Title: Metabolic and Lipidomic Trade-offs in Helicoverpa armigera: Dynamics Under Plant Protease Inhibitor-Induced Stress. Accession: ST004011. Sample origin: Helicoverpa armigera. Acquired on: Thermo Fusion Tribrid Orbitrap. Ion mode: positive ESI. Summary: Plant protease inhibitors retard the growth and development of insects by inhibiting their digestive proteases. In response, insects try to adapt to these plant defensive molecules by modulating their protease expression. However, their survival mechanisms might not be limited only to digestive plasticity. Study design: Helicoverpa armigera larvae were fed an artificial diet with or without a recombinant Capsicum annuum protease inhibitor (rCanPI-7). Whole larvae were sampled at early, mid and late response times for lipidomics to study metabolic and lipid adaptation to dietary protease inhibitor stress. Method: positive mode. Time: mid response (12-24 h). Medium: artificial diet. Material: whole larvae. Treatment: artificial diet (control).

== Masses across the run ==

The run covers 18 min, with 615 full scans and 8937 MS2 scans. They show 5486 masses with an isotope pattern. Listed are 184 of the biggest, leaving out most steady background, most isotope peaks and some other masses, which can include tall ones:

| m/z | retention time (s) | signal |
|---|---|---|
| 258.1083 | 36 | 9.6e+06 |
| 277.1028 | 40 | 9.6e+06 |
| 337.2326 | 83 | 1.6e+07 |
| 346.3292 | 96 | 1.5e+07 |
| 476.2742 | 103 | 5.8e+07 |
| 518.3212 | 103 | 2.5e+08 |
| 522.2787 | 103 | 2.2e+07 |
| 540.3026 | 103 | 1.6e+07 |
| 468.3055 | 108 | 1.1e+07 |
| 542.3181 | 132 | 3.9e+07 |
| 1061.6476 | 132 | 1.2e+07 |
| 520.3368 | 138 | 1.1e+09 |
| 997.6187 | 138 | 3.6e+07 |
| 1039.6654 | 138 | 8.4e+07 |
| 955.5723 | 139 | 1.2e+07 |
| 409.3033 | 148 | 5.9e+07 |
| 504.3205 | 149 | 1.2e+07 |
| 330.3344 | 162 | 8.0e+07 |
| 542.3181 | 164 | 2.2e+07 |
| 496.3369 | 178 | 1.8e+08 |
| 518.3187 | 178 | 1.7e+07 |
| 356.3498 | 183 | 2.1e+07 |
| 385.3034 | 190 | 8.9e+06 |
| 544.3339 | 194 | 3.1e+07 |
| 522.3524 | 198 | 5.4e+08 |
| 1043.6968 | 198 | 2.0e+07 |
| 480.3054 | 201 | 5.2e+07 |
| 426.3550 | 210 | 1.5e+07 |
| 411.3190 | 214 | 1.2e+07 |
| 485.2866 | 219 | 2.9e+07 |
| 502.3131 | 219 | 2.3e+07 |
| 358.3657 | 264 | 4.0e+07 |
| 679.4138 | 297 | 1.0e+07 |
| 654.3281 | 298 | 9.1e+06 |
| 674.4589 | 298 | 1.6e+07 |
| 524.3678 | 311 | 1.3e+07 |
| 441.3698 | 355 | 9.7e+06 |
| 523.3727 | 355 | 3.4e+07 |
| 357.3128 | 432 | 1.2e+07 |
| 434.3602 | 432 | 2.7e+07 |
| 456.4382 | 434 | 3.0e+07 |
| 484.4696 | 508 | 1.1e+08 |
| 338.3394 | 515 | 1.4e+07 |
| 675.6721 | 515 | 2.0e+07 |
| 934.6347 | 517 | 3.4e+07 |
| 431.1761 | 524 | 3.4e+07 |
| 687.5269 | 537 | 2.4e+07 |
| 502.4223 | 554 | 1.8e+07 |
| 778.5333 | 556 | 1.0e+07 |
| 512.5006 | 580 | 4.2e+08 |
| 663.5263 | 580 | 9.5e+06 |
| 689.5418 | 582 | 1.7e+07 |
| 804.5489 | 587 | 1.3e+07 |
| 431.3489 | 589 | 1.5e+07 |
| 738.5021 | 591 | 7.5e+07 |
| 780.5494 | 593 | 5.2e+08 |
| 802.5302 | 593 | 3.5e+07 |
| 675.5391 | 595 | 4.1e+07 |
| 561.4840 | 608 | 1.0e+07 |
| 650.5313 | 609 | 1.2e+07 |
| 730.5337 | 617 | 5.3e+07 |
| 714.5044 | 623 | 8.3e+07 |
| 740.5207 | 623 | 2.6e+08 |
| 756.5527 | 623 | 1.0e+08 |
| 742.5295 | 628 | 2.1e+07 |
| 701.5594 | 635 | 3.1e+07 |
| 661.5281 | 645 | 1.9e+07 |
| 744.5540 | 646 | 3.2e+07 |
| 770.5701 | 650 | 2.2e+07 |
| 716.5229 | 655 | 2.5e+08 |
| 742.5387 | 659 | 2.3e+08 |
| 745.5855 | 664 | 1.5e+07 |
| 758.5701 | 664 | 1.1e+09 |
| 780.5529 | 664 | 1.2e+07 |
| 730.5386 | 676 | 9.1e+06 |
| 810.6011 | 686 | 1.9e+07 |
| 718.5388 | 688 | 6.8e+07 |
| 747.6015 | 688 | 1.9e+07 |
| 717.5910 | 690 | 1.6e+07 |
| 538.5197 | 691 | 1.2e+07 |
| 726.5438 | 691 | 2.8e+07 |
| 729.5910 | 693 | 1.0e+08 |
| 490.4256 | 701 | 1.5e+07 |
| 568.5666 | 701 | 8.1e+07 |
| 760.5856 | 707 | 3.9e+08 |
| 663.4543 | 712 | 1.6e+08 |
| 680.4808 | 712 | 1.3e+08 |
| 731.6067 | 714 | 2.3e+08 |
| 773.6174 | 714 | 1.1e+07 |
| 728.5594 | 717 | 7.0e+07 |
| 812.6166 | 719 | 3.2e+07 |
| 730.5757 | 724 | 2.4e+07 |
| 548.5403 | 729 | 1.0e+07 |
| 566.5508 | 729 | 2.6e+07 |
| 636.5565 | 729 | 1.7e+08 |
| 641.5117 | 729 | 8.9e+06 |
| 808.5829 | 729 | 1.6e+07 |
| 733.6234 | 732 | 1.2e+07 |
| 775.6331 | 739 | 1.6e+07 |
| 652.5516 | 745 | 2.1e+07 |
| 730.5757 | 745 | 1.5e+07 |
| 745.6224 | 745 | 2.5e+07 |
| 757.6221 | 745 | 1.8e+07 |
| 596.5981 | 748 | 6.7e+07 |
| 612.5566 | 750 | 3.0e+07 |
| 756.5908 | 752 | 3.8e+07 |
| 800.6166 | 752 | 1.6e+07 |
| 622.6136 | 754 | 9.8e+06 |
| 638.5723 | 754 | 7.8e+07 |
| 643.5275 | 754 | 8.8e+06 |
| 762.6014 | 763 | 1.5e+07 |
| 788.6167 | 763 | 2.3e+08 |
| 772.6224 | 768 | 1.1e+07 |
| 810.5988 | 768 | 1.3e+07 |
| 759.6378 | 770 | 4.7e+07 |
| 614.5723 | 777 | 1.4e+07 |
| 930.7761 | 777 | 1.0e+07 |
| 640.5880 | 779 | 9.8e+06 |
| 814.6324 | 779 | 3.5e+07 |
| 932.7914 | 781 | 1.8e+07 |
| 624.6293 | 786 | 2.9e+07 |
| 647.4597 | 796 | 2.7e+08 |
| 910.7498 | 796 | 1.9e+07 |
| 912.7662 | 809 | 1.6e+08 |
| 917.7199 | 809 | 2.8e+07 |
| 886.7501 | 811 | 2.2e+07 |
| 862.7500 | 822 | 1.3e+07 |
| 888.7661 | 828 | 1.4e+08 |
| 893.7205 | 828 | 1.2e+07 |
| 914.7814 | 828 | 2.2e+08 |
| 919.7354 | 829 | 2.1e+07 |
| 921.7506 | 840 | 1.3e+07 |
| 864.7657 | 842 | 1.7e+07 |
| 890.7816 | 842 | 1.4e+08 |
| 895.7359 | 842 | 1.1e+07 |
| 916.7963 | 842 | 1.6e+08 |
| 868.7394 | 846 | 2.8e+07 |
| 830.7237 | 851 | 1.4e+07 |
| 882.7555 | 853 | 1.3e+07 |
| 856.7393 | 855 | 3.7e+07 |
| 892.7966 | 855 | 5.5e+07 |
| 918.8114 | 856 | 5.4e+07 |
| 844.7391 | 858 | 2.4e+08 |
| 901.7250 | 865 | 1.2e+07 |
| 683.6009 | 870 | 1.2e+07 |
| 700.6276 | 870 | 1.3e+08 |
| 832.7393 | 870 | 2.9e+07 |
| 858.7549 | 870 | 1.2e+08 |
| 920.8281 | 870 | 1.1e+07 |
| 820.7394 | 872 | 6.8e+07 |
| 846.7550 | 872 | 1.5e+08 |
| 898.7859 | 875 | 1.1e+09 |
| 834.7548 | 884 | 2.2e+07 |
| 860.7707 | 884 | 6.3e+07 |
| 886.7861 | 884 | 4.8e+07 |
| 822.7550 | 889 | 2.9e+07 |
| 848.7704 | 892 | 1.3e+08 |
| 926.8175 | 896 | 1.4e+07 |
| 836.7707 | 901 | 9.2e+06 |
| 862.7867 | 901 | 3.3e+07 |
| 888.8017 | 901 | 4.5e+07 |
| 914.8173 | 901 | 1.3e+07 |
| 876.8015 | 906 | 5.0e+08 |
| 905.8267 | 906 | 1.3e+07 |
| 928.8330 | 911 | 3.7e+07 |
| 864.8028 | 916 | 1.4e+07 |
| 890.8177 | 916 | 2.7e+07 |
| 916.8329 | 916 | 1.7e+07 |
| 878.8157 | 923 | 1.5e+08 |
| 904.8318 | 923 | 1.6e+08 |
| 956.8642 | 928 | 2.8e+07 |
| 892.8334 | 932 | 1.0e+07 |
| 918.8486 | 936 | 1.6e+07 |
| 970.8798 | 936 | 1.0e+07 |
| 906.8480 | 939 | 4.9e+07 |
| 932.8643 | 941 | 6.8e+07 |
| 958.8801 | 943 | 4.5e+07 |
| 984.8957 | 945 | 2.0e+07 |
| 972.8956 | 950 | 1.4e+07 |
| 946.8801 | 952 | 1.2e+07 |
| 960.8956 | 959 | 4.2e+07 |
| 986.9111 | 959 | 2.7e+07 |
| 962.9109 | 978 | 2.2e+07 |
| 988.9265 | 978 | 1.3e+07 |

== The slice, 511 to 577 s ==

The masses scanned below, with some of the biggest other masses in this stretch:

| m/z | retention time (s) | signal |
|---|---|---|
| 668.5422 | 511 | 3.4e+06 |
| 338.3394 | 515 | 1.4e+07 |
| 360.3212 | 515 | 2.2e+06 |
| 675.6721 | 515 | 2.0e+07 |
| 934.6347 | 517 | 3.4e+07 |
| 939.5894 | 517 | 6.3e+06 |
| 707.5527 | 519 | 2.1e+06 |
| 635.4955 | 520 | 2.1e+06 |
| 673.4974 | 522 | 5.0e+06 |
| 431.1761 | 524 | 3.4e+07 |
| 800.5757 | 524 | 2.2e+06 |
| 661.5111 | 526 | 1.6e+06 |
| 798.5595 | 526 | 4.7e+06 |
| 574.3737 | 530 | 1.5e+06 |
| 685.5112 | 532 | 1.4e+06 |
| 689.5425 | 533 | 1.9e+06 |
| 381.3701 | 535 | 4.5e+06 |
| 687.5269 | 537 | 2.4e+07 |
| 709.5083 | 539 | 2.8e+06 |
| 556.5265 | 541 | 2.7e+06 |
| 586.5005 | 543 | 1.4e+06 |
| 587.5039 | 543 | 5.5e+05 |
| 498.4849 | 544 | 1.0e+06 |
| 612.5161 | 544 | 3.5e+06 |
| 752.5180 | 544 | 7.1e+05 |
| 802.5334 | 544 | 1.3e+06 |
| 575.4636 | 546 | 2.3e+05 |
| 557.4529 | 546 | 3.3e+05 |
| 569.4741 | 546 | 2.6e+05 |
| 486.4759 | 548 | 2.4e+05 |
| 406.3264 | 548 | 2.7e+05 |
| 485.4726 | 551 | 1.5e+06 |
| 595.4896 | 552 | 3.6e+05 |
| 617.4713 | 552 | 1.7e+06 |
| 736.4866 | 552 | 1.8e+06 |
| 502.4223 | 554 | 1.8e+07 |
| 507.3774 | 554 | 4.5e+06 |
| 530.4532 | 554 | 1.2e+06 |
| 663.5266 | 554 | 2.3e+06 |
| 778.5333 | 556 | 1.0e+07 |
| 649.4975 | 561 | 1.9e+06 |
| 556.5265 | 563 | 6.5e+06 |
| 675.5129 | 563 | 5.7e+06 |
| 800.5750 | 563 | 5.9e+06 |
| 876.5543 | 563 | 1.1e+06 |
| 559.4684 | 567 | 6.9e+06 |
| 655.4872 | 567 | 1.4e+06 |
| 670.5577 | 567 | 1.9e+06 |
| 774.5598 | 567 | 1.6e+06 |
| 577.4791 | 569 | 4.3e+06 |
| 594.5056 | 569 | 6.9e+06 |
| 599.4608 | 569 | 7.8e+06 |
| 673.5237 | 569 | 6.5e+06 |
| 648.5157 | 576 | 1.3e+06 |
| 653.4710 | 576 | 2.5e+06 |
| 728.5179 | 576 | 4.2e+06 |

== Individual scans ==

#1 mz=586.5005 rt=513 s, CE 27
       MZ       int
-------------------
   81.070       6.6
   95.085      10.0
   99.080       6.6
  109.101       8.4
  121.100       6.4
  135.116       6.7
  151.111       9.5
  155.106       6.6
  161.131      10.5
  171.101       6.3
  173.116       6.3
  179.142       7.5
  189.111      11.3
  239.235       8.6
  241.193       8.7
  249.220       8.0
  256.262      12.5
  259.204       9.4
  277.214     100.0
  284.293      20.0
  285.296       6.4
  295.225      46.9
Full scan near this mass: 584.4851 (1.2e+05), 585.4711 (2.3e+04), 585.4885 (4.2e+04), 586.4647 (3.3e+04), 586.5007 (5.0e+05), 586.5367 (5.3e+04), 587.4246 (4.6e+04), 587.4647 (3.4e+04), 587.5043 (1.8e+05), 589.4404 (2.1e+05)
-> Composition C34H68NO6+; not identified further. Estimated probability 0.98. Class: Fatty Acyls.
Assigned peaks: 81.070 C6H9+; 95.085 C7H11+; 99.080 C6H11O+; 109.101 C8H13+; 121.100 C9H13+; 135.116 C10H15+; 151.111 C10H15O+; 155.106 C9H15O2+; 161.131 C12H17+; 171.101 C9H15O3+; 173.116 C9H17O3+; 179.142 C12H19O+; 189.111 C9H17O4+; 239.235 C16H31O+; 241.193 C18H25+; 249.220 C17H29O+; 256.262 C16H34NO+; 259.204 C18H27O+; 277.214 C18H29O2+; 284.293 C18H38NO+; 295.225 C18H31O3+

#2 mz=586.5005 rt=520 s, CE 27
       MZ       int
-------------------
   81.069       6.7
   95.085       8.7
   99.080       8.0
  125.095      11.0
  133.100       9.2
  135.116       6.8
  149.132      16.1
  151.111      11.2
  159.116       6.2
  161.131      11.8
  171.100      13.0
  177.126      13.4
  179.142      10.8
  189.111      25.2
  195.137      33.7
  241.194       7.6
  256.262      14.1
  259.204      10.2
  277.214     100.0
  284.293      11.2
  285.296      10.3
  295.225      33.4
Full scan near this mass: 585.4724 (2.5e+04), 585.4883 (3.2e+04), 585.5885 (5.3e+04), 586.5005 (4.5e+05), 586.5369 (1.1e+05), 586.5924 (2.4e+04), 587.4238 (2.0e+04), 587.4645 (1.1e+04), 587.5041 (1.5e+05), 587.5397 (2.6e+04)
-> C34H68NO6+; most likely C34H64O6 as [M+NH4]+. No structure assigned. Estimated probability 0.97. Class: Fatty Acyls.
Assigned peaks: 81.069 C6H9+; 95.085 C7H11+; 99.080 C6H11O+; 125.095 C8H13O+; 133.100 C10H13+; 135.116 C10H15+; 149.132 C11H17+; 151.111 C10H15O+; 159.116 C12H15+; 161.131 C12H17+; 171.100 C9H15O3+; 177.126 C12H17O+; 179.142 C12H19O+; 189.111 C9H17O4+; 195.137 C12H19O2+; 241.194 C18H25+; 256.262 C16H34NO+; 259.204 C18H27O+; 277.214 C18H29O2+; 284.293 C18H38NO+; 295.225 C18H31O3+

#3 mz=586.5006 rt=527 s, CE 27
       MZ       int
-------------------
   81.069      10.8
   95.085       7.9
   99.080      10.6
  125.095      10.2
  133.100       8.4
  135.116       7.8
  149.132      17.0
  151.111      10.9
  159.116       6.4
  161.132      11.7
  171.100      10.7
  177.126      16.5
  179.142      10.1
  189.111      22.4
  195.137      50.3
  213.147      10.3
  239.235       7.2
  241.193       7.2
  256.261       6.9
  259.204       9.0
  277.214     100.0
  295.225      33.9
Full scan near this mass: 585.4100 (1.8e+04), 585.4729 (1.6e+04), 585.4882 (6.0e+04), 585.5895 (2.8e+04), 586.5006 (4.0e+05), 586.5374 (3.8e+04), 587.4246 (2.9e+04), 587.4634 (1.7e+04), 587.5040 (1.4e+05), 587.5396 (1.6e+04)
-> C34H68NO6+; most likely C34H64O6 as [M+NH4]+. No structure assigned. Estimated probability 0.91. Class: Fatty Acyls.
Assigned peaks: 81.069 C6H9+; 95.085 C7H11+; 99.080 C6H11O+; 125.095 C8H13O+; 133.100 C10H13+; 135.116 C10H15+; 149.132 C11H17+; 151.111 C10H15O+; 159.116 C12H15+; 161.132 C12H17+; 171.100 C9H15O3+; 177.126 C12H17O+; 179.142 C12H19O+; 189.111 C9H17O4+; 195.137 C12H19O2+; 213.147 C12H21O3+; 239.235 C16H31O+; 241.193 C18H25+; 256.261 C16H34NO+; 259.204 C18H27O+; 277.214 C18H29O2+; 295.225 C18H31O3+

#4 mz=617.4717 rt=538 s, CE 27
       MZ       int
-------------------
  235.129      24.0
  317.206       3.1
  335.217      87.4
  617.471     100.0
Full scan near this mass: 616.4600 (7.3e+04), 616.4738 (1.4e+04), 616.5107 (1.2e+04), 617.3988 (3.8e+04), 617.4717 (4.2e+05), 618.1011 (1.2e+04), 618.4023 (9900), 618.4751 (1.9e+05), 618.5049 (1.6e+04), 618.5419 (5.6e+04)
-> C36H66NaO6+; most likely C36H66O6 as [M+Na]+. No structure assigned. Estimated probability 0.90. Class: Fatty Acyls.
Assigned peaks: 235.129 C12H20NaO3+; 335.217 C18H32NaO4+; 617.471 C36H66NaO6+ precursor

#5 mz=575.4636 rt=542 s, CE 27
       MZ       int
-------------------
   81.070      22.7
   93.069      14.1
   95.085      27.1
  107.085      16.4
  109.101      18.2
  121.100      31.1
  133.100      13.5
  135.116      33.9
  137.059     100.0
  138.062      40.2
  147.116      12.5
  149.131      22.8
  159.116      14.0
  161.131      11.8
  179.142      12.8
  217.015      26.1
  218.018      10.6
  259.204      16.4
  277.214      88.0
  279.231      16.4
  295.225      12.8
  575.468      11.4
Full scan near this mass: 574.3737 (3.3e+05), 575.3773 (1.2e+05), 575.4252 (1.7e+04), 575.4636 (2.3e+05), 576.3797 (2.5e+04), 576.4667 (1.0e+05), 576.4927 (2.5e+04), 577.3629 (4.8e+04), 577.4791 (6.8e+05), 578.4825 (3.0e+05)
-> Candidate ion formulas, none certain: C31H63N2O7+, score 0.51. If right, neutral C31H62N2O7, [M+H]+. If C31H63N2O7+: fragment formulas: 295.225 C18H31O3+, 279.231 C18H31O2+, 277.214 C18H29O2+, 259.204 C18H27O+, 179.142 C12H19O+, 161.131 C12H17+, 159.116 C12H15+, 149.131 C11H17+, 147.116 C11H15+, 137.059 C8H9O2+, 135.116 C10H15+, 133.100 C10H13+, 121.100 C9H13+, 109.101 C8H13+, 107.085 C8H11+, 95.085 C7H11+, 93.069 C7H9+, 81.070 C6H9+.

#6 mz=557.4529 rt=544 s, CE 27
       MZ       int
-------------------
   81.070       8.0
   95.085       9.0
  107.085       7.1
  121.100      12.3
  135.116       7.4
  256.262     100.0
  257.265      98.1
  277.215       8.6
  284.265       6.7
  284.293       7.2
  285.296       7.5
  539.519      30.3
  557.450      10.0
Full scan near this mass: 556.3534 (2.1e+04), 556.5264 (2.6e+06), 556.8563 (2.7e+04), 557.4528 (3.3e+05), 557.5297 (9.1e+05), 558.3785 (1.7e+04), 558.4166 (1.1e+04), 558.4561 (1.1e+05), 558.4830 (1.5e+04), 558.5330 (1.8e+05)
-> Fragments with one fitting formula: 135.116 C10H15+, 121.100 C9H13+, 107.085 C8H11+, 95.085 C7H11+, 81.070 C6H9+. The spectrum may be mixed.

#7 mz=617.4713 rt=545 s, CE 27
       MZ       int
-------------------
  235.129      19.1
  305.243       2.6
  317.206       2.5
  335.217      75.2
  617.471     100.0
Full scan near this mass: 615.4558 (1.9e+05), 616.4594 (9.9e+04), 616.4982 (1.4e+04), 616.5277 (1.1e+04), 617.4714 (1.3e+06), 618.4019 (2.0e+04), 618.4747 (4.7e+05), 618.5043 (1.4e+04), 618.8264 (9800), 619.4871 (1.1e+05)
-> C36H66NaO6+; most likely C36H66O6 as [M+Na]+. No structure assigned. Estimated probability 0.90. Class: Fatty Acyls.
Assigned peaks: 235.129 C12H20NaO3+; 335.217 C18H32NaO4+; 617.471 C36H66NaO6+ precursor

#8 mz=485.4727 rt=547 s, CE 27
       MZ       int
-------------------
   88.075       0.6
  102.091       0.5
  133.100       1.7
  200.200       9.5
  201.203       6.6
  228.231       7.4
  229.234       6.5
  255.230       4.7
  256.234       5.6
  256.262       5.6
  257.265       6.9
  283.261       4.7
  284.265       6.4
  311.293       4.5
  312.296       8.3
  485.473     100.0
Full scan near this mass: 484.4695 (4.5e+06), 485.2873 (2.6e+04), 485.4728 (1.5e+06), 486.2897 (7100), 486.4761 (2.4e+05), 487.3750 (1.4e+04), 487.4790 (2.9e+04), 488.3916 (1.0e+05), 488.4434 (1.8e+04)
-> Fragments with one fitting formula: 133.100 C10H13+, 88.075 C4H10NO+.

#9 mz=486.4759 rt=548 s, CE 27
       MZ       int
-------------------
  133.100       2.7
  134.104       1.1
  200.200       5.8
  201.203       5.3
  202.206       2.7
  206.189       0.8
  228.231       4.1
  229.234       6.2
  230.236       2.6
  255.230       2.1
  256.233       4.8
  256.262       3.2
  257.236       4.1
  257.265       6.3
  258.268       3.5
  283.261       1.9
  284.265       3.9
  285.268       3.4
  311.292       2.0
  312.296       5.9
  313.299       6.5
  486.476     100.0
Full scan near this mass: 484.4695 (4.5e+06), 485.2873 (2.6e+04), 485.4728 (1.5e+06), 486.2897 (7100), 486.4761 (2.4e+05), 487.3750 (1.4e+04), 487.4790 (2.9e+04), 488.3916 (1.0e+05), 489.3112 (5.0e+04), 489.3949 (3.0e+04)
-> Fragments with one fitting formula: 133.100 C10H13+.

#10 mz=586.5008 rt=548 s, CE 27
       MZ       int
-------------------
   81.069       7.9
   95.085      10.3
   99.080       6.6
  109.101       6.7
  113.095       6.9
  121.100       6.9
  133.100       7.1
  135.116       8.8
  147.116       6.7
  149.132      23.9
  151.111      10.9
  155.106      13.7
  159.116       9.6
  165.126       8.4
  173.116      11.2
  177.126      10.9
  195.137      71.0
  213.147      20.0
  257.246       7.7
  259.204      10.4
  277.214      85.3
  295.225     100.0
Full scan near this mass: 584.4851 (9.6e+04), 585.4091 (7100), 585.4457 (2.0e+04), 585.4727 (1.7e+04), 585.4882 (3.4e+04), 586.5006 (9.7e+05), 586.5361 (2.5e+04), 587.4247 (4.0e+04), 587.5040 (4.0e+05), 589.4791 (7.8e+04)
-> C34H68NO6+; most likely C34H64O6 as [M+NH4]+. No structure assigned. Estimated probability 0.92. Class: Fatty Acyls.
Assigned peaks: 81.069 C6H9+; 95.085 C7H11+; 99.080 C6H11O+; 109.101 C8H13+; 113.095 C7H13O+; 121.100 C9H13+; 133.100 C10H13+; 135.116 C10H15+; 147.116 C11H15+; 149.132 C11H17+; 151.111 C10H15O+; 155.106 C9H15O2+; 159.116 C12H15+; 165.126 C11H17O+; 173.116 C9H17O3+; 177.126 C12H17O+; 195.137 C12H19O2+; 213.147 C12H21O3+; 257.246 C16H33O2+; 259.204 C18H27O+; 277.214 C18H29O2+; 295.225 C18H31O3+

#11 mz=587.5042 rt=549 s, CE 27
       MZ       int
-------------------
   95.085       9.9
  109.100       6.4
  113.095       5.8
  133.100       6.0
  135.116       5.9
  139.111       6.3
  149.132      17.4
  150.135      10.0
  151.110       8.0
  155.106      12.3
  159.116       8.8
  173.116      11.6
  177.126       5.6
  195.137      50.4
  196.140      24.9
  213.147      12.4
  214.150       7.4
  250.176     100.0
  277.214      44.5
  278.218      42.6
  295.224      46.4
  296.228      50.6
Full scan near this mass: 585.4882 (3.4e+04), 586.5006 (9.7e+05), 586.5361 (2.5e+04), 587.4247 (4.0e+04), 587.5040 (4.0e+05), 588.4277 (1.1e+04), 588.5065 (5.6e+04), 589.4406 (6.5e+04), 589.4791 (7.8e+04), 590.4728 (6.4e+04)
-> C34H68NO6+; most likely C34H64O6 as [M+NH4]+. No structure assigned. Estimated probability 0.85. Class: Fatty Acyls. What was isolated is the M+1 isotope of that ion.

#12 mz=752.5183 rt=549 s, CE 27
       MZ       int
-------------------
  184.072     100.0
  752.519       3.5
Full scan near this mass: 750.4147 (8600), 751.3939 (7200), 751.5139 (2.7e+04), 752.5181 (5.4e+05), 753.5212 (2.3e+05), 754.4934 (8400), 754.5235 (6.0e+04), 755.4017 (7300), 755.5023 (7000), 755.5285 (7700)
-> Lipid PC 34:5 (C42H74NO8P, [M+H]+); chains and positions are not fixed. Estimated probability 0.99.
Assigned peaks: 184.072 C5H15NO4P+; 752.519 C42H75NO8P+ precursor

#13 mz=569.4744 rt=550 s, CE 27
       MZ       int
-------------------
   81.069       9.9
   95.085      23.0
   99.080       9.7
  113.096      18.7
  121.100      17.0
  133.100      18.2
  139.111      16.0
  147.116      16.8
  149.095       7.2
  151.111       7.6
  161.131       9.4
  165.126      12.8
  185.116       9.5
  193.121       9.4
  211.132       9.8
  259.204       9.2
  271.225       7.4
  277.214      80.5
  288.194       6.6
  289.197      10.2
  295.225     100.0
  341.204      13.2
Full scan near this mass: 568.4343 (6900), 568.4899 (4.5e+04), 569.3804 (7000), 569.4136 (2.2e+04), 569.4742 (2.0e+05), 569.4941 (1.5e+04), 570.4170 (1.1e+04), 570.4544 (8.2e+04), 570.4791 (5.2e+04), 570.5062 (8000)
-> This mass peaks at the same time as that of scan 2, and the two masses fit one molecule, C34H64O6, as [M+NH4]+ there and [M+H]+ here. So this ion is probably C34H65O6+.
Assigned peaks: 81.069 C6H9+; 95.085 C7H11+; 99.080 C6H11O+; 113.096 C7H13O+; 121.100 C9H13+; 133.100 C10H13+; 139.111 C9H15O+; 147.116 C11H15+; 149.095 C10H13O+; 151.111 C10H15O+; 161.131 C12H17+; 165.126 C11H17O+; 185.116 C10H17O3+; 193.121 C12H17O2+; 211.132 C12H19O3+; 259.204 C18H27O+; 271.225 C16H31O3+; 277.214 C18H29O2+; 289.197 C15H29O5+; 295.225 C18H31O3+

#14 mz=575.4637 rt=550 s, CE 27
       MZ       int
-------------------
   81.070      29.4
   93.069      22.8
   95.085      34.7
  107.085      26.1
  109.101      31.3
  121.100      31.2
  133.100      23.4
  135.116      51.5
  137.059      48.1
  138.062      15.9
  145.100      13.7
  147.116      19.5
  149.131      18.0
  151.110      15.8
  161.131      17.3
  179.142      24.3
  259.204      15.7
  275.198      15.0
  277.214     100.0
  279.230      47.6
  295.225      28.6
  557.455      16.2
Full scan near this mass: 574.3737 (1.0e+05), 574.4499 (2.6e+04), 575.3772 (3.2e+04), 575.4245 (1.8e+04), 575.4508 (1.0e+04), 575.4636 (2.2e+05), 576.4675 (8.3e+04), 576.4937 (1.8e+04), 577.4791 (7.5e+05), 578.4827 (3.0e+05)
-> Best ion formula, uncertain: C36H63O5+. Estimated probability 0.69.
Assigned peaks: 81.070 C6H9+; 93.069 C7H9+; 95.085 C7H11+; 107.085 C8H11+; 109.101 C8H13+; 121.100 C9H13+; 133.100 C10H13+; 135.116 C10H15+; 137.059 C8H9O2+; 145.100 C11H13+; 147.116 C11H15+; 149.131 C11H17+; 151.110 C10H15O+; 161.131 C12H17+; 179.142 C12H19O+; 259.204 C18H27O+; 275.198 C18H27O2+; 277.214 C18H29O2+; 279.230 C18H31O2+; 295.225 C18H31O3+; 557.455 C36H61O4+ loss of H2O

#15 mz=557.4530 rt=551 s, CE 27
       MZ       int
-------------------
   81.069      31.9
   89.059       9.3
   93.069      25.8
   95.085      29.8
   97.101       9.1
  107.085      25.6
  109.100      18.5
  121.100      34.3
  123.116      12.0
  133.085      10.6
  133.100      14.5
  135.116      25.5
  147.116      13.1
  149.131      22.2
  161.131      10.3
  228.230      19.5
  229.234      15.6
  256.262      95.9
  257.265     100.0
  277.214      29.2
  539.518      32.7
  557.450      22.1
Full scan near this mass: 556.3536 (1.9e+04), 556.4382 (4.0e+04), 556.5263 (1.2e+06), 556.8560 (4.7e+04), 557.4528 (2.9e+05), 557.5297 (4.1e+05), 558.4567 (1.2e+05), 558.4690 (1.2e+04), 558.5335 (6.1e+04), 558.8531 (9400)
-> Best ion formula, uncertain: C31H61N2O6+. Another ion of the same compound would help confirm this. Estimated probability 0.60. The spectrum may be mixed.
Assigned peaks: 81.069 C6H9+; 93.069 C7H9+; 95.085 C7H11+; 97.101 C7H13+; 107.085 C8H11+; 109.100 C8H13+; 121.100 C9H13+; 123.116 C9H15+; 133.100 C10H13+; 135.116 C10H15+; 147.116 C11H15+; 149.131 C11H17+; 161.131 C12H17+; 228.230 C14H30NO+; 256.262 C16H34NO+; 277.214 C18H29O2+; 557.450 C31H61N2O6+ precursor

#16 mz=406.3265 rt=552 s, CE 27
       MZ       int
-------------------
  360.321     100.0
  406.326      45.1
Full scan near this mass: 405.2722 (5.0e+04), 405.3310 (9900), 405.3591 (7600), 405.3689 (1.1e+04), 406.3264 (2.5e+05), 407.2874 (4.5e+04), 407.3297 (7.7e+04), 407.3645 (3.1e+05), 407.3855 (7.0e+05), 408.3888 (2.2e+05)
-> Best ion formula, uncertain: C23H45NNaO3+. A better scan would help confirm this. Estimated probability 0.89.
Ranked candidates for C23H45NO3 [M+Na]+: 18% Serinolamide A, CCCCCCCCCCCCCC=CCCC(=O)N(C)C(CO)COC; 3% 11-(dodecanoylamino)undecanoic acid, CCCCCCCCCCCC(=O)NCCCCCCCCCCC(=O)O; 79% none of these
Assigned peaks: 360.321 C22H43NNaO+ loss of CH2O2; 406.326 C23H45NNaO3+ precursor

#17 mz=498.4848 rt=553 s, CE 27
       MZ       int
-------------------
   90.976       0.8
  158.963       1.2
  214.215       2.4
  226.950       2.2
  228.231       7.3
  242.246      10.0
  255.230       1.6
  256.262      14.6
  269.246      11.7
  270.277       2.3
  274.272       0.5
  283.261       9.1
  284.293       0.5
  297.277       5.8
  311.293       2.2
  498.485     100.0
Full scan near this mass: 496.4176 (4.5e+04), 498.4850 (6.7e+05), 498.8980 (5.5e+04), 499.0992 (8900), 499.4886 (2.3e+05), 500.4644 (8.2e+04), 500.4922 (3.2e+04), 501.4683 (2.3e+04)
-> Best ion formula, uncertain: C31H64NO3+. Estimated probability 0.62.
Assigned peaks: 214.215 C13H28NO+; 228.231 C14H30NO+; 242.246 C15H32NO+; 255.230 C16H31O2+; 256.262 C16H34NO+; 269.246 C17H33O2+; 270.277 C17H36NO+; 283.261 C18H35O2+; 297.277 C19H37O2+; 311.293 C20H39O2+; 498.485 C31H64NO3+ precursor

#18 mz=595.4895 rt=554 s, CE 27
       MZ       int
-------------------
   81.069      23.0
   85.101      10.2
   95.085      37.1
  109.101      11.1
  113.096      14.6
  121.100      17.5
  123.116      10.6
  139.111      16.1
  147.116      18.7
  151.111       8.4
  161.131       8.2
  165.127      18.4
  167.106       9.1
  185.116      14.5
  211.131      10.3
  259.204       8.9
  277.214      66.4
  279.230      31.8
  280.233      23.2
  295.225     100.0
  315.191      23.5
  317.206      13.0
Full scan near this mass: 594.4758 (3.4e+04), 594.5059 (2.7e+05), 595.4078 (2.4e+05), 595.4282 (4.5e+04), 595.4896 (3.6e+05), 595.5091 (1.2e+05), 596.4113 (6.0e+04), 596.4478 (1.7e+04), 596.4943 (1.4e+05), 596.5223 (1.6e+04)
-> This mass peaks at the same time as that of scan 4, and the two masses fit one molecule, C36H66O6, as [M+Na]+ there and [M+H]+ here. The ion is then C36H67O6+.
Assigned peaks: 81.069 C6H9+; 85.101 C6H13+; 95.085 C7H11+; 109.101 C8H13+; 113.096 C7H13O+; 121.100 C9H13+; 123.116 C9H15+; 139.111 C9H15O+; 147.116 C11H15+; 151.111 C10H15O+; 161.131 C12H17+; 165.127 C11H17O+; 167.106 C10H15O2+; 185.116 C10H17O3+; 211.131 C12H19O3+; 259.204 C18H27O+; 277.214 C18H29O2+; 279.230 C18H31O2+; 295.225 C18H31O3+

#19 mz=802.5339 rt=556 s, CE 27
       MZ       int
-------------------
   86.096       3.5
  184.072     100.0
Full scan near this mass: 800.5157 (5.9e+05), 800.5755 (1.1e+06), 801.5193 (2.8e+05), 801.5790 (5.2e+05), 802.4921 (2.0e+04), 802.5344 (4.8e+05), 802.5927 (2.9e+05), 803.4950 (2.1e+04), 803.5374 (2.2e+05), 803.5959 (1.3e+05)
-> Lipid: PC 38:8 (C46H76NO8P, [M+H]+).
Assigned peaks: 184.072 C5H15NO4P+

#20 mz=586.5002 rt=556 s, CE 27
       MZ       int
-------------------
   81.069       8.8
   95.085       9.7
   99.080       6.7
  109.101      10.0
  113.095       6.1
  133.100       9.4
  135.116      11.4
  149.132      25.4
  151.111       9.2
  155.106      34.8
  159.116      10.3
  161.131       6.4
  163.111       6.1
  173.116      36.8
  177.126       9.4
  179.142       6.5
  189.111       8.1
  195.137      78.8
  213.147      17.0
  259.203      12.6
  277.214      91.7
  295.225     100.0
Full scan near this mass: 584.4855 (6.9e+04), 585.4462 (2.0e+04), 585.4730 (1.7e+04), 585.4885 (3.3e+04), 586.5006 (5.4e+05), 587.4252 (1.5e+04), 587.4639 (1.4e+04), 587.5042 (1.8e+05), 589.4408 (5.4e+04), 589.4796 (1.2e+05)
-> C34H68NO6+; most likely C34H64O6 as [M+NH4]+. No structure assigned. Estimated probability 0.92. Class: Fatty Acyls.
Assigned peaks: 81.069 C6H9+; 95.085 C7H11+; 99.080 C6H11O+; 109.101 C8H13+; 113.095 C7H13O+; 133.100 C10H13+; 135.116 C10H15+; 149.132 C11H17+; 151.111 C10H15O+; 155.106 C9H15O2+; 159.116 C12H15+; 161.131 C12H17+; 163.111 C11H15O+; 173.116 C9H17O3+; 177.126 C12H17O+; 179.142 C12H19O+; 189.111 C9H17O4+; 195.137 C12H19O2+; 213.147 C12H21O3+; 259.203 C18H27O+; 277.214 C18H29O2+; 295.225 C18H31O3+

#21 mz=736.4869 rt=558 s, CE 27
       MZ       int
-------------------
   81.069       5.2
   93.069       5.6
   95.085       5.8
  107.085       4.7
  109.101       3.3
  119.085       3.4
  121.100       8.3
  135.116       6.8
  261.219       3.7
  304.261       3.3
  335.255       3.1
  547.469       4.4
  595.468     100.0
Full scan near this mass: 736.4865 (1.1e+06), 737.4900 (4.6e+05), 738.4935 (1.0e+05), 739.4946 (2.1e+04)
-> phosphatidylethanolamine; PE 36:6; C41H70NO8P; [M+H]+.
Assigned peaks: 81.069 C6H9+; 93.069 C7H9+; 95.085 C7H11+; 107.085 C8H11+; 121.100 C9H13+; 135.116 C10H15+; 547.469 C35H63O4+; 595.468 C39H63O4+

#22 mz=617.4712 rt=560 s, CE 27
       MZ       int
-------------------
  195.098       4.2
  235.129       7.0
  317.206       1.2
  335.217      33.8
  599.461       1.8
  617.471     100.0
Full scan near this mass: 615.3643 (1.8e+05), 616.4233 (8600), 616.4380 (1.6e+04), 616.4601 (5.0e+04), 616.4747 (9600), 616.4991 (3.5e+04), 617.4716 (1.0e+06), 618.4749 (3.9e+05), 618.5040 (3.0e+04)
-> C36H66NaO6+; most likely C36H66O6 as [M+Na]+. No structure assigned. Estimated probability 0.90. Class: Fatty Acyls.
Assigned peaks: 195.098 C9H16NaO3+; 235.129 C12H20NaO3+; 335.217 C18H32NaO4+; 599.461 C36H64NaO5+ loss of H2O; 617.471 C36H66NaO6+ precursor

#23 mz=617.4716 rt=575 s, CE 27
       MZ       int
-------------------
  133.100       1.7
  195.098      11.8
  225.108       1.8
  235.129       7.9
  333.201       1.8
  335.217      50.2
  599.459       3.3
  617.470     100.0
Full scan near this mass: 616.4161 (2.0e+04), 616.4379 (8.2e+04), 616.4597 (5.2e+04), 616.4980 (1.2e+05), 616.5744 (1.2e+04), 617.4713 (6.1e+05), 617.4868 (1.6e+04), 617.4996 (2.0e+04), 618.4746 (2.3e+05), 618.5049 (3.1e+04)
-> C36H66NaO6+; most likely C36H66O6 as [M+Na]+. No structure assigned. Estimated probability 0.88. Class: Fatty Acyls.
Assigned peaks: 195.098 C9H16NaO3+; 235.129 C12H20NaO3+; 335.217 C18H32NaO4+; 599.459 C36H64NaO5+ loss of H2O; 617.470 C36H66NaO6+ precursor

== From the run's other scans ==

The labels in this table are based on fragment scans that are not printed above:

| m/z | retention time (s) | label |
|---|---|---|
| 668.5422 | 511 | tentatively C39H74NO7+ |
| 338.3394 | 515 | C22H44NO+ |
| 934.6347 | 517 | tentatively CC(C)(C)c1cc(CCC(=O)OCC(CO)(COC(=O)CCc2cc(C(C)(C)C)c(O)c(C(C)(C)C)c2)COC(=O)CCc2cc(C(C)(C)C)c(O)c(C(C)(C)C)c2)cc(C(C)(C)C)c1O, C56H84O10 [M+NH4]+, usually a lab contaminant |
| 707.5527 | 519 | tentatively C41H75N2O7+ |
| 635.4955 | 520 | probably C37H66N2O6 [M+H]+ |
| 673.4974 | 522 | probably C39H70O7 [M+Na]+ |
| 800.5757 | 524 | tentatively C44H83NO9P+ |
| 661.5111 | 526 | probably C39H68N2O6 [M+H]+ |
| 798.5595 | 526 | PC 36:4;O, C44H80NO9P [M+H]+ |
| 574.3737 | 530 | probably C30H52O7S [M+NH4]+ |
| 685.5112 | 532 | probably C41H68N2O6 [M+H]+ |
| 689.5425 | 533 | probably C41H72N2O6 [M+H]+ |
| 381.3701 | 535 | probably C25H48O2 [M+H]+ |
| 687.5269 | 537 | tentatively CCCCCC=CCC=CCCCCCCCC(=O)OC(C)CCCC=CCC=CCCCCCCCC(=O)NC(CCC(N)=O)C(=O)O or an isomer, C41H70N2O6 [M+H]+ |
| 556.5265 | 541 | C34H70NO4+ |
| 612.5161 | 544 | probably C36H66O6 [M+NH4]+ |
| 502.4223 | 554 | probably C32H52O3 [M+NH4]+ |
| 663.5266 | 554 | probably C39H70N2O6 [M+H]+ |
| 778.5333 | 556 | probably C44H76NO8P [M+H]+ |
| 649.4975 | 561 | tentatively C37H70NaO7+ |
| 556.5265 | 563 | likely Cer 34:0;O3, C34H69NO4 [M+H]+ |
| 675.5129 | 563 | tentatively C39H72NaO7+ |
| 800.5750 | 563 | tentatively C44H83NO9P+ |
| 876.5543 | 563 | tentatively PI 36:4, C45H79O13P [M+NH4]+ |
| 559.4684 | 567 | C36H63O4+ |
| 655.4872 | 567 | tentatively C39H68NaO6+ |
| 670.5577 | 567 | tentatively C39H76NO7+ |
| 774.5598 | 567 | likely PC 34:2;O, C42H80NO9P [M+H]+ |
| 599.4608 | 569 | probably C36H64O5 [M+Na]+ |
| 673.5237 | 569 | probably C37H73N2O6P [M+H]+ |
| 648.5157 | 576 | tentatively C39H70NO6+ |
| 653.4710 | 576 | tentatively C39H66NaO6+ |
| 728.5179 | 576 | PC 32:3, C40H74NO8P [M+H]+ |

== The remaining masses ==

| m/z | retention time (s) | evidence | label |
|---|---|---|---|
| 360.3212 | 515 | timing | probably [M+Na]+ of the molecule that gives 338.3394 (C22H43NO) |
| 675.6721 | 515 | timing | probably [2M+H]+ of the molecule that gives 338.3394 (C22H43NO) |
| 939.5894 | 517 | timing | probably [M+Na]+ of the molecule that gives 934.6347 (C56H84O10), usually a lab contaminant |
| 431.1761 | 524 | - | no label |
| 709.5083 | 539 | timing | probably [M+Na]+ of the molecule that gives 687.5269 (C41H70N2O6) |
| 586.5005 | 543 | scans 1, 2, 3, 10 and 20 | probably C34H64O6 [M+NH4]+ |
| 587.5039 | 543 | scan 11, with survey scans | probably an isotope peak of 586.5005 |
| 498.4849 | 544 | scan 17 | tentatively C31H64NO3+ |
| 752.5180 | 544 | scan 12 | PC 34:5, C42H74NO8P [M+H]+ |
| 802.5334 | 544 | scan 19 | PC 38:8, C46H76NO8P [M+H]+ |
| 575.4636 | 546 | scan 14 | tentatively C36H63O5+ |
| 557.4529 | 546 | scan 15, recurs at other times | tentatively C31H61N2O6+ (the spectrum may be mixed) (perhaps background, or a peak's tail) |
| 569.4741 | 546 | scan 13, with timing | probably [M+H]+ of the molecule that gives 586.5005 (C34H64O6) |
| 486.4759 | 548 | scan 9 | no label |
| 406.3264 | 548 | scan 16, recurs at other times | tentatively C23H45NNaO3+ (perhaps background, or a peak's tail) |
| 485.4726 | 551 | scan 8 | no label |
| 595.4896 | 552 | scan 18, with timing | probably [M+H]+ of the molecule that gives 617.4713 (C36H66O6) |
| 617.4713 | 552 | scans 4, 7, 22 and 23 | probably C36H66O6 [M+Na]+ |
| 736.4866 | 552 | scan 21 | PE 36:6, C41H70NO8P [M+H]+ |
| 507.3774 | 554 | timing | probably [M+Na]+ of the molecule that gives 502.4223 (C32H52O3) |
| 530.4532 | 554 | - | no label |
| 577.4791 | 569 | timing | probably [M+H]+ of the molecule that gives 599.4608 (C36H64O5) |
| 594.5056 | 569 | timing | probably [M+NH4]+ of the molecule that gives 599.4608 (C36H64O5) |

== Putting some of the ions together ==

- At 515 s, 3 masses probably come from one molecule, C22H43NO: 338.3394 [M+H]+, 360.3212 [M+Na]+ and 675.6721 [2M+H]+.
- At 517 s, 2 masses probably come from one molecule, tentatively CC(C)(C)c1cc(CCC(=O)OCC(CO)(COC(=O)CCc2cc(C(C)(C)C)c(O)c(C(C)(C)C)c2)COC(=O)CCc2cc(C(C)(C)C)c(O)c(C(C)(C)C)c2)cc(C(C)(C)C)c1O (C56H84O10), usually a lab contaminant: 934.6347 [M+NH4]+ and 939.5894 [M+Na]+.
- At 537 s, 2 masses probably come from one molecule, tentatively CCCCCC=CCC=CCCCCCCCC(=O)OC(C)CCCC=CCC=CCCCCCCCC(=O)NC(CCC(N)=O)C(=O)O or an isomer (C41H70N2O6): 687.5269 [M+H]+ and 709.5083 [M+Na]+.
- At 543 s, 2 masses probably come from one molecule, C34H64O6: 586.5005 [M+NH4]+ and 569.4741 [M+H]+.
- At 552 s, 2 masses probably come from one molecule, C36H66O6: 617.4713 [M+Na]+ and 595.4896 [M+H]+.
- At 554 s, 2 masses probably come from one molecule, C32H52O3: 502.4223 [M+NH4]+ and 507.3774 [M+Na]+.
- At 569 s, 3 masses probably come from one molecule, C36H64O5: 599.4608 [M+Na]+, 577.4791 [M+H]+ and 594.5056 [M+NH4]+.